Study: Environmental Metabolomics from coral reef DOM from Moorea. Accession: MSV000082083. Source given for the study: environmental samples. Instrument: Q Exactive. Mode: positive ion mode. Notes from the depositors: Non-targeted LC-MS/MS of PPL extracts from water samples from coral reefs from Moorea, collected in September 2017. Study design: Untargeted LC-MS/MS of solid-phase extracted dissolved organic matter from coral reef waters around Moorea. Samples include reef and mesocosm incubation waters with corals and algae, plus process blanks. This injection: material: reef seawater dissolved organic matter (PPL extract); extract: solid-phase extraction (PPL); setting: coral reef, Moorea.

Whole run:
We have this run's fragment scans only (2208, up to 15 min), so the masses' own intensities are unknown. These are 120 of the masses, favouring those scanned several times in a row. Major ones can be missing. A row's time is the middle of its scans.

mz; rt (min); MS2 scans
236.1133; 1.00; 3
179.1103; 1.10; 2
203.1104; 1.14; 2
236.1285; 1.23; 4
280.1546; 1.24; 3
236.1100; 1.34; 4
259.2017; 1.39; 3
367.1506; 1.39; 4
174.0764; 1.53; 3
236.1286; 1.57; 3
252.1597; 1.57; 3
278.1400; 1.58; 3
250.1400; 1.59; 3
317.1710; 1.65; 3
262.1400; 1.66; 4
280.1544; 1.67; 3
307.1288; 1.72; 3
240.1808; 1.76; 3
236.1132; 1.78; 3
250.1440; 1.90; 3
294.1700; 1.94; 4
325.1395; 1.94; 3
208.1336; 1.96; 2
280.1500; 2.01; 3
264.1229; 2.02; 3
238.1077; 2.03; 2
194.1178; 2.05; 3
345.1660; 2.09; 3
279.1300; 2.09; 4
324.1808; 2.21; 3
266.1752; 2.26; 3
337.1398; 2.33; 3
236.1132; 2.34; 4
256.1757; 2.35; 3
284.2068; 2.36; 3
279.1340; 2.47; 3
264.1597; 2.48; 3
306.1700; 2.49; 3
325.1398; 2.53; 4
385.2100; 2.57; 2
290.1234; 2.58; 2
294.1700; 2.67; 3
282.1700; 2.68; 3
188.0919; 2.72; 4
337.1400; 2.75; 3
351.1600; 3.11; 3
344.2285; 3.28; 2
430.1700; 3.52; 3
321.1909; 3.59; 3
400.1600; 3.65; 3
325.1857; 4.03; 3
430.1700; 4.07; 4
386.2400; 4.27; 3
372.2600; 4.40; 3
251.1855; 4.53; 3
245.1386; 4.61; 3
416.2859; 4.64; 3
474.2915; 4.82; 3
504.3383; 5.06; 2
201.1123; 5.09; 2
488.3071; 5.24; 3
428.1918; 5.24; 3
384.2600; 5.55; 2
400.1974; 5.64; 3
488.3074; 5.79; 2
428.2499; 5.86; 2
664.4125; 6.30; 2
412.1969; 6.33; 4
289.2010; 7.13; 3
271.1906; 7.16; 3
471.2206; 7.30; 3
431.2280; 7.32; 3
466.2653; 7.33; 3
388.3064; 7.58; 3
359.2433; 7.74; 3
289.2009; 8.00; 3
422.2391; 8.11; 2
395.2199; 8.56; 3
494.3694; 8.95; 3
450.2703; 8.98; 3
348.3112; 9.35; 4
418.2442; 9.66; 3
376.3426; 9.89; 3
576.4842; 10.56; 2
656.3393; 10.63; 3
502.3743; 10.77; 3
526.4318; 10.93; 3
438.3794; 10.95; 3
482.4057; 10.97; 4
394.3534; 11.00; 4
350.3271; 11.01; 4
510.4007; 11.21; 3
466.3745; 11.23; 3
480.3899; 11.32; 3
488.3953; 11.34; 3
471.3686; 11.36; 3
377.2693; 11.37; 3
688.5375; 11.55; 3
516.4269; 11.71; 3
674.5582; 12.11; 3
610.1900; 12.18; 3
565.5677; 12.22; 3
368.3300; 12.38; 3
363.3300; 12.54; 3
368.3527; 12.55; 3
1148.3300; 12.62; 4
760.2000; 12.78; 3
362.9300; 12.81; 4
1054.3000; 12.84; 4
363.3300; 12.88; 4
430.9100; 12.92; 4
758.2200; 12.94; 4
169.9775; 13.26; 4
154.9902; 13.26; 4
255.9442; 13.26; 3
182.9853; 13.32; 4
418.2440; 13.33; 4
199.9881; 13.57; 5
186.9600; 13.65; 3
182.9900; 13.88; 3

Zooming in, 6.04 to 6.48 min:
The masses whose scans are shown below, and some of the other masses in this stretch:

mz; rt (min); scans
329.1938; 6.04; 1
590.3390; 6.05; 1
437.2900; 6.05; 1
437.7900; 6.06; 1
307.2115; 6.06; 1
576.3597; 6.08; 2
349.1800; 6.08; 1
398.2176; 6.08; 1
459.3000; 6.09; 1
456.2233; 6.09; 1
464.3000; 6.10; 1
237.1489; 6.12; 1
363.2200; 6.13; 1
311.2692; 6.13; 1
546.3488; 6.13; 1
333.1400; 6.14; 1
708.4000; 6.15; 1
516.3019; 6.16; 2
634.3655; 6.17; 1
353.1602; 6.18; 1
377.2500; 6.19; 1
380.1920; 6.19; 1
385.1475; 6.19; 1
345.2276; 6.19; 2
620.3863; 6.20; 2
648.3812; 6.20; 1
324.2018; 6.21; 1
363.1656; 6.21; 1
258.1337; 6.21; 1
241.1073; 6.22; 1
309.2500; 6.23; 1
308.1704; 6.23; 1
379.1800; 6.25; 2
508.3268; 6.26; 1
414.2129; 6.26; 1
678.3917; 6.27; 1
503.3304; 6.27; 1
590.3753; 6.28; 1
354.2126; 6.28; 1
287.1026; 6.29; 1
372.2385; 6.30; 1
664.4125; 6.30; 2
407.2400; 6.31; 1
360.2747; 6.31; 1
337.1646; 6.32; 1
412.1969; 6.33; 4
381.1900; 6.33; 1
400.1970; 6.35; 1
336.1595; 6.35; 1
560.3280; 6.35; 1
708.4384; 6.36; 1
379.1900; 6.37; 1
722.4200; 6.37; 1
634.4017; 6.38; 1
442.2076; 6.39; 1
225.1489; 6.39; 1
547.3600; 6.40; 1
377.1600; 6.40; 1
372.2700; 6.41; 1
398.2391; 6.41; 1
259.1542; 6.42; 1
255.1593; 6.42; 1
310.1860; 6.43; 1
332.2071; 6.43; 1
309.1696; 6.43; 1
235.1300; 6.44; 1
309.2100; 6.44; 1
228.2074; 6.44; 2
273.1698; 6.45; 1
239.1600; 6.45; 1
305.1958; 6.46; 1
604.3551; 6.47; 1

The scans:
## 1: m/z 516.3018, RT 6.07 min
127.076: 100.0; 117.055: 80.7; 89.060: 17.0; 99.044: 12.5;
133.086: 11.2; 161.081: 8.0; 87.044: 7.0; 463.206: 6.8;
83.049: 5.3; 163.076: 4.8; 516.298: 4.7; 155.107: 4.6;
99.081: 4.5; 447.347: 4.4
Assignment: Ion C22H46NO12+, likely [M+NH4]+ of C22H42O12; structure open. This scan alone may not settle the call. Confidence 0.89.
Annotated peaks: 83.049: C5H7O+ | 87.044: C4H7O2+ | 89.060: C4H9O2+ | 99.044: C5H7O2+ | 99.081: C6H11O+ | 117.055: C5H9O3+ | 127.076: C7H11O2+ | 133.086: C6H13O3+ | 155.107: C9H15O2+ | 161.081: C7H13O4+ | 163.076: C10H11O2+ | 516.298: precursor
Structure candidates for C22H42O12 [M+NH4]+, most likely first: CCOC(=O)CCOCCOCCOCCOCCOCCOCCOCCOCC(=O)OC: 0.05 | COC(=O)COCCOCCOCCOCCOCCOCCOCCOCCOCC(C)=O (in silico): 0.04 | COC(=O)CCCOCCOCCOCCOCCOCCOCCOCCOCC(=O)OC (in silico): 0.03 | not listed: 0.88

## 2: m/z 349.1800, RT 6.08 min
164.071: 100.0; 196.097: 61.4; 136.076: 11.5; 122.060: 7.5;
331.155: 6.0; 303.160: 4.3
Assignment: Fragments with one fitting formula: 136.076 C8H10NO+, 122.060 C7H8NO+.

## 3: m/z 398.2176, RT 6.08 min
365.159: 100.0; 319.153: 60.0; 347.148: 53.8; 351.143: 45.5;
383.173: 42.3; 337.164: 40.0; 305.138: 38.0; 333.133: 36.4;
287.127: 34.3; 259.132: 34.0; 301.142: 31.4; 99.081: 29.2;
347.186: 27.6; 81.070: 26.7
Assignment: Tentative composition C20H32NO7+.

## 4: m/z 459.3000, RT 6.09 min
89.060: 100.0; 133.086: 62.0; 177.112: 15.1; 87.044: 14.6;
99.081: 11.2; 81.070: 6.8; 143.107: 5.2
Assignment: Tentative composition C20H44NO10+. What was isolated is the M+1 isotope of that ion. Confidence 0.57.

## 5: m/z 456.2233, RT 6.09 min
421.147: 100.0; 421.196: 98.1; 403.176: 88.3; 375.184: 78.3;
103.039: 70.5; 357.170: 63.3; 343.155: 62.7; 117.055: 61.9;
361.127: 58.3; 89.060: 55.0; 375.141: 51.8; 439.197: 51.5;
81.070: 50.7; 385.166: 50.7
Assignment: Composition C22H34NO9+; not identified further. Confidence 1.00.
Annotated peaks: 81.070: C6H9+ | 89.060: C4H9O2+ | 103.039: C4H7O3+ | 117.055: C5H9O3+ | 343.155: C20H23O5+ | 357.170: C21H25O5+ | 385.166: C22H25O6+ | 403.176: C22H27O7+ (2 H2O + NH3 lost) | 439.197: C22H31O9+ (NH3 lost)

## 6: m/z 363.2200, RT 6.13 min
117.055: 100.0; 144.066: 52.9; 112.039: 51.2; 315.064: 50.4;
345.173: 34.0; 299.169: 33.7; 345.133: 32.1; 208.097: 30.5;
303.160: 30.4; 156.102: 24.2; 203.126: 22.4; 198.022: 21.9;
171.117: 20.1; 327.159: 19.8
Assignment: Fragments with one fitting formula: 171.117 C13H15+, 156.102 C8H14NO2+, 144.066 C6H10NO3+, 117.055 C5H9O3+, 112.039 C5H6NO2+.

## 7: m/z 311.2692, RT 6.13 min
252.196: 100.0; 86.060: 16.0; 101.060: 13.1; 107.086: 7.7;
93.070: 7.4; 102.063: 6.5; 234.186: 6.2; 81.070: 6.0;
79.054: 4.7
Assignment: Composition C18H35N2O2+; not identified further. This scan alone may not settle the call. Confidence 0.91.
Annotated peaks: 79.054: C6H7+ | 81.070: C6H9+ | 86.060: C4H8NO+ | 93.070: C7H9+ | 101.060: C5H9O2+ | 107.086: C8H11+ | 234.186: C15H24NO+ | 252.196: C15H26NO2+ (C3H9N lost)

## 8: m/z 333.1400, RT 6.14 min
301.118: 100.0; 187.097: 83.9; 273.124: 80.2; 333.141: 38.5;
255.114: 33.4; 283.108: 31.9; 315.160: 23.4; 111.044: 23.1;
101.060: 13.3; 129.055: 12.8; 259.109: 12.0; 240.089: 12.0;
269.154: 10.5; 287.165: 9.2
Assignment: Fragments with one fitting formula: 129.055 C6H9O3+, 111.044 C6H7O2+, 101.060 C5H9O2+.

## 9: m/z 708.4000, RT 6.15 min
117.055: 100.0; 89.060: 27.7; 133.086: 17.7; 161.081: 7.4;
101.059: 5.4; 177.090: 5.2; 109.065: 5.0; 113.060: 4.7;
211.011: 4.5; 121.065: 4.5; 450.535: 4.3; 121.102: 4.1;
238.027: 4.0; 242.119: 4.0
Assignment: [M+NH4]+ of C30H58O17; a weak lead is COC(=O)COCCOCCOCCOCCOCCOCCOCCOCCOCCOCCOCCOCCOCC(=O)OC or something close to it. Confidence 0.52.
Annotated peaks: 89.060: C4H9O2+ | 101.059: C5H9O2+ | 109.065: C7H9O+ | 113.060: C6H9O2+ | 117.055: C5H9O3+ | 121.065: C8H9O+ | 121.102: C9H13+ | 133.086: C6H13O3+ | 161.081: C7H13O4+ | 242.119: C15H16NO2+
Structure candidates for C30H58O17 [M+NH4]+, most likely first: COC(=O)COCCOCCOCCOCCOCCOCCOCCOCCOCCOCCOCCOCCOCC(=O)OC: 0.41 | O=C(O)CCOCCOCCOCCOCCOCCOCCOCCOCCOCCOCCOCCOCCOCCC(=O)O: 0.30 | not listed: 0.29

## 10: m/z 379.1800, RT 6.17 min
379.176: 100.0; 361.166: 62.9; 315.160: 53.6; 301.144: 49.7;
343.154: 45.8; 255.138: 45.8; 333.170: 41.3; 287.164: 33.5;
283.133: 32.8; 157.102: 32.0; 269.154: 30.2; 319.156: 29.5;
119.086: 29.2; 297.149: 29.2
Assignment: Likely calcium adduct ion: CaC16H34NO4Cl+. Confidence 0.55.

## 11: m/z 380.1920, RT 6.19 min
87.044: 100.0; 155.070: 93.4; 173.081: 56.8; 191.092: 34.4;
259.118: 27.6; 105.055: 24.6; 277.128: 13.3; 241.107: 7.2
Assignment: Likely CC(O)CC(=O)OC(C)CC(=O)OC(C)CC(=O)OC(C)CC(=O)O (C16H26O9, [M+NH4]+). Confidence 0.71.
Annotated peaks: 87.044: C4H7O2+ | 105.055: C4H9O3+ | 155.070: C8H11O3+ | 173.081: C8H13O4+ | 191.092: C8H15O5+ | 259.118: C12H19O6+ | 277.128: C12H21O7+
Structure candidates for C16H26O9 [M+NH4]+, most likely first: CC(O)CC(=O)OC(C)CC(=O)OC(C)CC(=O)OC(C)CC(=O)O: 0.71 | not listed: 0.29

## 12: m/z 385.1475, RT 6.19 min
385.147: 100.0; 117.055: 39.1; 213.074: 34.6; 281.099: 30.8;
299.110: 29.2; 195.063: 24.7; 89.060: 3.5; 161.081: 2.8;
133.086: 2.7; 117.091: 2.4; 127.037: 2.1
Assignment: Elutes with scan 11, and together they fit one molecule, C16H26O9, as [M+NH4]+ there and [M+Na]+ here. [M+Na]+ of C16H26O9; best candidate, uncertain: CC(O)CC(=O)OC(C)CC(=O)OC(C)CC(=O)OC(C)CC(=O)O. Confidence 0.56.
Annotated peaks: 89.060: C4H9O2+ | 117.055: C5H9O3+ | 117.091: C6H13O2+ | 127.037: C4H8NaO3+ | 133.086: C6H13O3+ | 161.081: C7H13O4+ | 195.063: C8H12NaO4+ | 213.074: C8H14NaO5+ | 281.099: C12H18NaO6+ | 299.110: C12H20NaO7+ (C4H6O2 lost) | 385.147: precursor
Structure candidates for C16H26O9 [M+Na]+, most likely first: CC(O)CC(=O)OC(C)CC(=O)OC(C)CC(=O)OC(C)CC(=O)O: 0.56 | not listed: 0.44

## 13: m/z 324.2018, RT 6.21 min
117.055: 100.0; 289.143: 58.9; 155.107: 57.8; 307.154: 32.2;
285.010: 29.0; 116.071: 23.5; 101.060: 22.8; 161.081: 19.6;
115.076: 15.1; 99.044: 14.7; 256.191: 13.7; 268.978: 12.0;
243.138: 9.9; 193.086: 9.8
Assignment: Composition C14H30NO7+; not identified further. This scan alone may not settle the call. Confidence 0.97.
Annotated peaks: 99.044: C5H7O2+ | 101.060: C5H9O2+ | 115.076: C6H11O2+ | 117.055: C5H9O3+ | 155.107: C9H15O2+ | 161.081: C7H13O4+ | 193.086: C11H13O3+

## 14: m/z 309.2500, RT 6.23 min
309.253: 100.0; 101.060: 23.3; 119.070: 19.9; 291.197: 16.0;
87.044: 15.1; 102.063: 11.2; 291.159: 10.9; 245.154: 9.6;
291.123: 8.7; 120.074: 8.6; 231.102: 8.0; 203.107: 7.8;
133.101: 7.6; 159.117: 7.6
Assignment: Fragments with one fitting formula: 101.060 C5H9O2+, 87.044 C4H7O2+.

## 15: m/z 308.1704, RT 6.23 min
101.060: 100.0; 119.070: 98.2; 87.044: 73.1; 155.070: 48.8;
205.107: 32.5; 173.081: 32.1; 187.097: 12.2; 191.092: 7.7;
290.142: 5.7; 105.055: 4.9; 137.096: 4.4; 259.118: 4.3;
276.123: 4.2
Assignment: [M+NH4]+ of C13H22O7; best candidate, uncertain: COC(=O)CC(C)OC(=O)CC(C)OC(=O)CC(C)O. Confidence 0.51.
Annotated peaks: 87.044: C4H7O2+ | 101.060: C5H9O2+ | 105.055: C4H9O3+ | 119.070: C5H11O3+ | 137.096: C9H13O+ | 155.070: C8H11O3+ | 173.081: C8H13O4+ | 187.097: C9H15O4+ | 191.092: C8H15O5+ | 205.107: C9H17O5+ | 259.118: C12H19O6+
Structure candidates for C13H22O7 [M+NH4]+, most likely first: COC(=O)CC(C)OC(=O)CC(C)OC(=O)CC(C)O: 0.51 | not listed: 0.49

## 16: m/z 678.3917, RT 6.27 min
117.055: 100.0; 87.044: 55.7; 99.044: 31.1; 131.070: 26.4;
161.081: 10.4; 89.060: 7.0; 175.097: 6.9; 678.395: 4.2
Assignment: [M+NH4]+ of C29H56O16; a weak lead is COC(=O)CCOCCOCCOCCOCCOCCOCCOCCOCCOCCOCCOCCOCC(=O)OC or something close to it. Confidence 0.50. Class: Carboxylic acids and derivatives.
Annotated peaks: 87.044: C4H7O2+ | 89.060: C4H9O2+ | 99.044: C5H7O2+ | 117.055: C5H9O3+ | 131.070: C6H11O3+ | 161.081: C7H13O4+ | 175.097: C8H15O4+ | 678.395: precursor
Structure candidates for C29H56O16 [M+NH4]+, most likely first: COC(=O)CCOCCOCCOCCOCCOCCOCCOCCOCCOCCOCCOCCOCC(=O)OC: 0.37 | COC(=O)CCOCCOCCOCCOCCOCCOCCOCCOCCOCCOCCOCCOCCC(=O)O: 0.25 | CC(=O)OCCOCCOCCOCCOCCOCCOCCOCCOCCOCCOCCOCCOCCC(=O)O: 0.07 | COC(=O)COCCOCCOCCOCCOCCOCCOCCOCCOCCOCCOCCOCCOC(C)=O: 0.04 | not listed: 0.27

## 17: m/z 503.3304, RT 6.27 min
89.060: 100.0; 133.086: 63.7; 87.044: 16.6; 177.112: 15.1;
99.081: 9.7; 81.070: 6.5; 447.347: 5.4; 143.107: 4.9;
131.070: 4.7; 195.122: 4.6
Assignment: Fragments with one fitting formula: 133.086 C6H13O3+, 99.081 C6H11O+, 89.060 C4H9O2+, 87.044 C4H7O2+, 81.070 C6H9+.

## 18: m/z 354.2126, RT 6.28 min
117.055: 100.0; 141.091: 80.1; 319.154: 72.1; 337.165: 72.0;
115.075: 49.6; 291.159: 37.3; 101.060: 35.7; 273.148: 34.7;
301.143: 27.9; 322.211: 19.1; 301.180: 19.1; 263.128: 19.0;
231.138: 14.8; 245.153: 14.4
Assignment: Tentative composition C15H32NO8+. This scan alone may not settle the call. Some main peaks are unassigned, so the spectrum may be mixed.

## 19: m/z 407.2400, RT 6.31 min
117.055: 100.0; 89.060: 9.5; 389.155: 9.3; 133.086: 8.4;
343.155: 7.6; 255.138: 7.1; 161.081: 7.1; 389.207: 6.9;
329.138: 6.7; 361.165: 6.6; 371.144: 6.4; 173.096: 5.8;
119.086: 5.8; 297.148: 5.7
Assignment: Fragments with one fitting formula: 161.081 C7H13O4+, 133.086 C6H13O3+, 119.086 C9H11+, 117.055 C5H9O3+, 89.060 C4H9O2+.

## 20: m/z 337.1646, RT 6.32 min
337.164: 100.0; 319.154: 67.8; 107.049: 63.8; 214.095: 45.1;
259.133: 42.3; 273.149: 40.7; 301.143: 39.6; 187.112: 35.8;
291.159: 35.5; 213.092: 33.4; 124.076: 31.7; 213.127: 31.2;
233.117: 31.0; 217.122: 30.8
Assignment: Tentative composition C18H25O6+. Confidence 0.57.
Annotated peaks: 107.049: C7H7O+ | 187.112: C13H15O+ | 213.127: C15H17O+ | 217.122: C14H17O2+ | 233.117: C14H17O3+ | 259.133: C16H19O3+ (C2H6O3 lost) | 273.149: C17H21O3+ (CH2O2 + H2O lost) | 291.159: C17H23O4+ (CH2O2 lost) | 301.143: C18H21O4+ (2 H2O lost) | 319.154: C18H23O5+ (H2O lost) | 337.164: precursor

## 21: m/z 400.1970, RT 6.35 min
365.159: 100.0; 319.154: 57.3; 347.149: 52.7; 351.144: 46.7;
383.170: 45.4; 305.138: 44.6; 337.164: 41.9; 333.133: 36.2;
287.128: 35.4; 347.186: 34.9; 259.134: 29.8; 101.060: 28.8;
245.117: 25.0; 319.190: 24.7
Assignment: Ion C19H30NO8+, likely [M+NH4]+ of C19H26O8; structure open. Confidence 0.96.
Annotated peaks: 101.060: C5H9O2+ | 259.134: C16H19O3+ | 287.128: C17H19O4+ | 305.138: C17H21O5+ | 319.154: C18H23O5+ | 333.133: C18H21O6+ | 337.164: C18H25O6+ (CH5NO2 lost) | 347.149: C19H23O6+ (2 H2O + NH3 lost) | 351.144: C18H23O7+ | 365.159: C19H25O7+ (H2O + NH3 lost) | 383.170: C19H27O8+ (NH3 lost)

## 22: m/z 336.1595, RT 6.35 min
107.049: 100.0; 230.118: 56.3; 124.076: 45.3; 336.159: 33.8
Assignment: [M+H]+ of C21H21NO3; a weak lead is 2-[[bis[(2-hydroxyphenyl)methyl]amino]methyl]phenol, Oc1ccccc1CN(Cc1ccccc1O)Cc1ccccc1O or something close to it. Confidence 0.51.
Annotated peaks: 107.049: C7H7O+ | 124.076: C7H10NO+ | 230.118: C14H16NO2+ | 336.159: precursor
Structure candidates for C21H21NO3 [M+H]+, most likely first: 2-[[bis[(2-hydroxyphenyl)methyl]amino]methyl]phenol, Oc1ccccc1CN(Cc1ccccc1O)Cc1ccccc1O: 0.29 | not listed: 0.71

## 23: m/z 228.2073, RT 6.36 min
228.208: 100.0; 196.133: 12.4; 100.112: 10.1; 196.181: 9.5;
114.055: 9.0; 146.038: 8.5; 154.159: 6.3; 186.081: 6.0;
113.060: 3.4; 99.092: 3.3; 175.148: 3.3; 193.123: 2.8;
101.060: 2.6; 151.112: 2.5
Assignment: Tentative composition C12H26N3O+. This scan alone may not settle the call.

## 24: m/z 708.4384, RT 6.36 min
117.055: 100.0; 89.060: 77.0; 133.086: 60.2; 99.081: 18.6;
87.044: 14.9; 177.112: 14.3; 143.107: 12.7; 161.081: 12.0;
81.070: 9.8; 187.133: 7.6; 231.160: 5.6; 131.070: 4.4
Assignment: Tentative composition C31H66NO16+. Confidence 0.77.
Annotated peaks: 81.070: C6H9+ | 87.044: C4H7O2+ | 89.060: C4H9O2+ | 99.081: C6H11O+ | 117.055: C5H9O3+ | 131.070: C6H11O3+ | 133.086: C6H13O3+ | 143.107: C8H15O2+ | 161.081: C7H13O4+ | 177.112: C8H17O4+ | 187.133: C10H19O3+ | 231.160: C12H23O4+

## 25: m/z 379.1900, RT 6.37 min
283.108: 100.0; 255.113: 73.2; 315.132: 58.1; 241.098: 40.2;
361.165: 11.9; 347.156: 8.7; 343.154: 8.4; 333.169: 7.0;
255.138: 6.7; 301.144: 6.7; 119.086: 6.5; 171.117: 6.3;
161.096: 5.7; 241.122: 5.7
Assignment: Fragments with one fitting formula: 171.117 C13H15+, 119.086 C9H11+.

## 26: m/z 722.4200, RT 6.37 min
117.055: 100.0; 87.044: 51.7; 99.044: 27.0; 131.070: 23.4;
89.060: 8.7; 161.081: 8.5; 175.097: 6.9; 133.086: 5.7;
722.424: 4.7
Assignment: [M+NH4]+ of C31H60O17; a weak lead is COC(=O)CCOCCOCCOCCOCCOCCOCCOCCOCCOCCOCCOCCOCCOCC(=O)OC or something close to it. Confidence 0.51. Class: Carboxylic acids and derivatives.
Annotated peaks: 87.044: C4H7O2+ | 89.060: C4H9O2+ | 99.044: C5H7O2+ | 117.055: C5H9O3+ | 131.070: C6H11O3+ | 133.086: C6H13O3+ | 161.081: C7H13O4+ | 175.097: C8H15O4+ | 722.424: precursor
Structure candidates for C31H60O17 [M+NH4]+, most likely first: COC(=O)CCOCCOCCOCCOCCOCCOCCOCCOCCOCCOCCOCCOCCOCC(=O)OC: 0.28 | COC(=O)CCOCCOCCOCCOCCOCCOCCOCCOCCOCCOCCOCCOCCOCCC(=O)O: 0.22 | not listed: 0.50

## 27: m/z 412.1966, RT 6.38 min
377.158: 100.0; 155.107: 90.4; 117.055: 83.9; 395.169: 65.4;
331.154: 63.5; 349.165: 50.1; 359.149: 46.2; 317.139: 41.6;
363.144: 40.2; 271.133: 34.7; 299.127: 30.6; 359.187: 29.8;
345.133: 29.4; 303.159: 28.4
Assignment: Ion C20H30NO8+, likely [M+NH4]+ of C20H26O8; structure open. Confidence 0.98.
Annotated peaks: 117.055: C5H9O3+ | 155.107: C9H15O2+ | 271.133: C17H19O3+ | 299.127: C18H19O4+ | 303.159: C18H23O4+ | 317.139: C18H21O5+ | 331.154: C19H23O5+ | 345.133: C19H21O6+ | 349.165: C19H25O6+ (CH5NO2 lost) | 359.149: C20H23O6+ (2 H2O + NH3 lost) | 363.144: C19H23O7+

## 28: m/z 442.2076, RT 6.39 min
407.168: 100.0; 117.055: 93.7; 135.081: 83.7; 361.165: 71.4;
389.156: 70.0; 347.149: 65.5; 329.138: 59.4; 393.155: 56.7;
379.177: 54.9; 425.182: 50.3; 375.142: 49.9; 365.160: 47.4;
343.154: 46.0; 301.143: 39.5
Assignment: Ion C21H32NO9+, likely [M+NH4]+ of C21H28O9; structure open. Confidence 0.93.
Annotated peaks: 117.055: C5H9O3+ | 135.081: C9H11O+ | 301.143: C18H21O4+ | 329.138: C19H21O5+ | 343.154: C20H23O5+ | 347.149: C19H23O6+ | 361.165: C20H25O6+ | 365.160: C19H25O7+ (C2H7NO2 lost) | 393.155: C20H25O8+

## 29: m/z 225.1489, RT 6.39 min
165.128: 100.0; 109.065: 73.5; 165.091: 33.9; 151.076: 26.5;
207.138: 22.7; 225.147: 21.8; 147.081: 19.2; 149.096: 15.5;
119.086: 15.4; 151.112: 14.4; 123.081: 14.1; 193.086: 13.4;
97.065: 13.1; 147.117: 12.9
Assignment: Ion C13H21O3+, likely [M+H]+ of C13H20O3; structure open. Confidence 0.80.
Annotated peaks: 97.065: C6H9O+ | 109.065: C7H9O+ | 119.086: C9H11+ | 123.081: C8H11O+ | 147.081: C10H11O+ | 147.117: C11H15+ (C2H6O3 lost) | 149.096: C10H13O+ (C3H8O2 lost) | 151.076: C9H11O2+ (C4H10O lost) | 151.112: C10H15O+ (C3H6O2 lost) | 165.091: C10H13O2+ (C3H8O lost) | 165.128: C11H17O+ (C2H4O2 lost) | 207.138: C13H19O2+ (H2O lost) | 225.147: precursor

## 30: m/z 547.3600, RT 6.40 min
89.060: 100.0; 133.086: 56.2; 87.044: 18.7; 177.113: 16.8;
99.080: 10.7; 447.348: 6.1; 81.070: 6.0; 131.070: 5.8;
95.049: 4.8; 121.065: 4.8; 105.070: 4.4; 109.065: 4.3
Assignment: Fragments with one fitting formula: 133.086 C6H13O3+, 131.070 C6H11O3+, 99.080 C6H11O+, 89.060 C4H9O2+, 87.044 C4H7O2+, 81.070 C6H9+. Formula candidates: C30H52NaO7+ 0.12.

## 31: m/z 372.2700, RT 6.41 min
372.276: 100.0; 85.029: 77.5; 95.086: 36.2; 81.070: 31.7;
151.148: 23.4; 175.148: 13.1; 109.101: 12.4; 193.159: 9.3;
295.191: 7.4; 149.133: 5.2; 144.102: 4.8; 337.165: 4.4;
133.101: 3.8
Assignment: Fragments with one fitting formula: 151.148 C11H19+, 149.133 C11H17+, 144.102 C7H14NO2+, 109.101 C8H13+, 95.086 C7H11+, 85.029 C4H5O2+, 81.070 C6H9+.

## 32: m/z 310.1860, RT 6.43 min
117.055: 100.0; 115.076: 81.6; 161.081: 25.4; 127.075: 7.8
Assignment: Ion C13H28NO7+, likely [M+NH4]+ of C13H24O7; structure open. Confidence 0.79.
Annotated peaks: 115.076: C6H11O2+ | 117.055: C5H9O3+ | 127.075: C7H11O2+ | 161.081: C7H13O4+

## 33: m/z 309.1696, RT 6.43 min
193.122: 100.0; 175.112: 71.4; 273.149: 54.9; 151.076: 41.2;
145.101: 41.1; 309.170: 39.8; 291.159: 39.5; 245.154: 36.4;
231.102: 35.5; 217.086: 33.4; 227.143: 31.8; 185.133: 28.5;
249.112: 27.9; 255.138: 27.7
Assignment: Ion C17H25O5+, likely [M+H]+ of C17H24O5; structure open. Confidence 0.76.
Annotated peaks: 145.101: C11H13+ | 151.076: C9H11O2+ | 175.112: C12H15O+ | 185.133: C14H17+ | 193.122: C12H17O2+ | 227.143: C16H19O+ | 231.102: C14H15O3+ | 245.154: C16H21O2+ (CH2O2 + H2O lost) | 249.112: C14H17O4+ (C3H8O lost) | 255.138: C17H19O2+ (3 H2O lost) | 273.149: C17H21O3+ (2 H2O lost) | 291.159: C17H23O4+ (H2O lost) | 309.170: precursor

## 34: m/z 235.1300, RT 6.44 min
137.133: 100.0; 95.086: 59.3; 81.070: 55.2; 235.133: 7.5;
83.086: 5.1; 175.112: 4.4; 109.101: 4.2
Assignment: Tentative composition C12H20NaO3+. This spectrum alone may not be enough to confirm it. Confidence 0.63.
Annotated peaks: 81.070: C6H9+ | 83.086: C6H11+ | 95.086: C7H11+ | 109.101: C8H13+ | 137.133: C10H17+ (C2H3NaO3 lost) | 175.112: C12H15O+ | 235.133: precursor

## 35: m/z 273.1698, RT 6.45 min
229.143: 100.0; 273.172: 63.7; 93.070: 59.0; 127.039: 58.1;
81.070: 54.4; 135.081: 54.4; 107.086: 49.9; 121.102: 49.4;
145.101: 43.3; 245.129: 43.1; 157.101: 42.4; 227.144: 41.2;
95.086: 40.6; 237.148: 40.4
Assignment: Precursor loses 2 H2O to 237.148. Fragments with one fitting formula: 127.039 C6H7O3+, 121.102 C9H13+, 107.086 C8H11+, 95.086 C7H11+, 93.070 C7H9+, 81.070 C6H9+.

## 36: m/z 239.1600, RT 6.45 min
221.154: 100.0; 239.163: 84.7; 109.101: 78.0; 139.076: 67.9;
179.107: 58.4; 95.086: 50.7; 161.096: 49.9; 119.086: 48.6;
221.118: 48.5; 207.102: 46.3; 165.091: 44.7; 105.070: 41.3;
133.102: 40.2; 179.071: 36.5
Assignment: No confident match or formula.

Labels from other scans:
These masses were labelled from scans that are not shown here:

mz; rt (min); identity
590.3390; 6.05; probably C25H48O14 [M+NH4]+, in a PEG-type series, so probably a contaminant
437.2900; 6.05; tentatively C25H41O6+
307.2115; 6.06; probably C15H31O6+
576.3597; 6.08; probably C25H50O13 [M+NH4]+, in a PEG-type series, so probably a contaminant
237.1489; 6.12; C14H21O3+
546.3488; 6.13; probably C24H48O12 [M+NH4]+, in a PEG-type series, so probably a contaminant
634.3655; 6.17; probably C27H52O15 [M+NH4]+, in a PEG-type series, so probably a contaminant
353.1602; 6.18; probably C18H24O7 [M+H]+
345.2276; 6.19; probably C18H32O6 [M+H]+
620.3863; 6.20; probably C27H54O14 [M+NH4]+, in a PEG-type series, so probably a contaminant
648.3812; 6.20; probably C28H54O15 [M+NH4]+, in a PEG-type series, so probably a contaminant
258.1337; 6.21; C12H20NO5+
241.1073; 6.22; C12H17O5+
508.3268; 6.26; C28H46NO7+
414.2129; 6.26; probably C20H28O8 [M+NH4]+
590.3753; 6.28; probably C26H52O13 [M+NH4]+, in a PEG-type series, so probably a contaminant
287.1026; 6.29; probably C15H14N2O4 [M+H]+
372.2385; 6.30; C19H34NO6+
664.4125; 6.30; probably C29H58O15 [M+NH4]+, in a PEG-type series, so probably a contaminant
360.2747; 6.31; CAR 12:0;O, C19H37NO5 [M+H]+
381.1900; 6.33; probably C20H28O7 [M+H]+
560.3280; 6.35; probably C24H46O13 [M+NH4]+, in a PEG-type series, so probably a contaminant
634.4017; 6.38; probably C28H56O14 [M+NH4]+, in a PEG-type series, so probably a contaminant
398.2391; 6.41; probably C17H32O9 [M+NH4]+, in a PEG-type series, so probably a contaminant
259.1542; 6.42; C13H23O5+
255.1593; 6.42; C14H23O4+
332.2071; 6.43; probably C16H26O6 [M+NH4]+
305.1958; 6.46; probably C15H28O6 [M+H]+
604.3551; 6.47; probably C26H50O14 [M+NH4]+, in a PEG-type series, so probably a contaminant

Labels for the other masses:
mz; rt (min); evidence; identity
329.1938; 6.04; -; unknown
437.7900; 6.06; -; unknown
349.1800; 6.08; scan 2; unknown
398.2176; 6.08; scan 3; tentatively C20H32NO7+
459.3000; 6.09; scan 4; perhaps an isotope peak of C20H44NO10+
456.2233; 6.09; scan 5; C22H34NO9+
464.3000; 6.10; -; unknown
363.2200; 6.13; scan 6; unknown
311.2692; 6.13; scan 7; probably C18H35N2O2+
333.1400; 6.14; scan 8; unknown
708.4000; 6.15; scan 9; tentatively COC(=O)COCCOCCOCCOCCOCCOCCOCCOCCOCCOCCOCCOCCOCC(=O)OC or an isomer, C30H58O17 [M+NH4]+, usually a lab contaminant
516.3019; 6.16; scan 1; probably C22H42O12 [M+NH4]+, in a PEG-type series, so probably a contaminant
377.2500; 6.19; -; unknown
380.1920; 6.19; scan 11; likely CC(O)CC(=O)OC(C)CC(=O)OC(C)CC(=O)OC(C)CC(=O)O, C16H26O9 [M+NH4]+
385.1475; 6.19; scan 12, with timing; probably [M+Na]+ of the molecule that gives 380.1920 (C16H26O9)
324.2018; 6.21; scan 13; probably C14H30NO7+
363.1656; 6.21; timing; probably [M+H]+ of the molecule that gives 380.1920 (C16H26O9)
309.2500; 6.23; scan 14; unknown
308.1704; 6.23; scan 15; tentatively COC(=O)CC(C)OC(=O)CC(C)OC(=O)CC(C)O, C13H22O7 [M+NH4]+
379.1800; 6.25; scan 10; probably a calcium adduct ion
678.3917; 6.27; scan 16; tentatively COC(=O)CCOCCOCCOCCOCCOCCOCCOCCOCCOCCOCCOCCOCC(=O)OC or an isomer, C29H56O16 [M+NH4]+, usually a lab contaminant
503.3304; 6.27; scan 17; unknown
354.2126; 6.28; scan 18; tentatively C15H32NO8+ (the spectrum may be mixed), in a PEG-type series, so probably a contaminant
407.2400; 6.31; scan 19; unknown
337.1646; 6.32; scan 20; tentatively C18H25O6+
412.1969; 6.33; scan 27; probably C20H26O8 [M+NH4]+
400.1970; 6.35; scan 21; probably C19H26O8 [M+NH4]+
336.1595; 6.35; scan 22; tentatively 2-[[bis[(2-hydroxyphenyl)methyl]amino]methyl]phenol or an isomer, C21H21NO3 [M+H]+
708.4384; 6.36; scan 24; tentatively C31H66NO16+, in a PEG-type series, so probably a contaminant
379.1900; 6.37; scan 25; unknown
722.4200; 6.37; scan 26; tentatively COC(=O)CCOCCOCCOCCOCCOCCOCCOCCOCCOCCOCCOCCOCCOCC(=O)OC or an isomer, C31H60O17 [M+NH4]+, usually a lab contaminant
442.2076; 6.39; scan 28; probably C21H28O9 [M+NH4]+
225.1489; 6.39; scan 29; probably C13H20O3 [M+H]+
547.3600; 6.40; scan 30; unknown
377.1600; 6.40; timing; probably [M+H-H2O]+ of the molecule that gives 412.1969 (C20H26O8)
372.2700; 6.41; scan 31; unknown
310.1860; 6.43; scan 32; probably C13H24O7 [M+NH4]+, in a PEG-type series, so probably a contaminant
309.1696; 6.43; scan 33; probably C17H24O5 [M+H]+
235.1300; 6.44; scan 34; tentatively C12H20NaO3+
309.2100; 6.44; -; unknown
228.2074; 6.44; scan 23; tentatively C12H26N3O+
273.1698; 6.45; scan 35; unknown
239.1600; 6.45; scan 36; unknown

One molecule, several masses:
- At 6.19 min, 3 masses probably come from one molecule, likely CC(O)CC(=O)OC(C)CC(=O)OC(C)CC(=O)OC(C)CC(=O)O (C16H26O9): 380.1920 [M+NH4]+, 363.1656 [M+H]+ and 385.1475 [M+Na]+.
- At 6.33 min, 2 masses probably come from one molecule, C20H26O8: 412.1969 [M+NH4]+ and 377.1600 [M+H-H2O]+.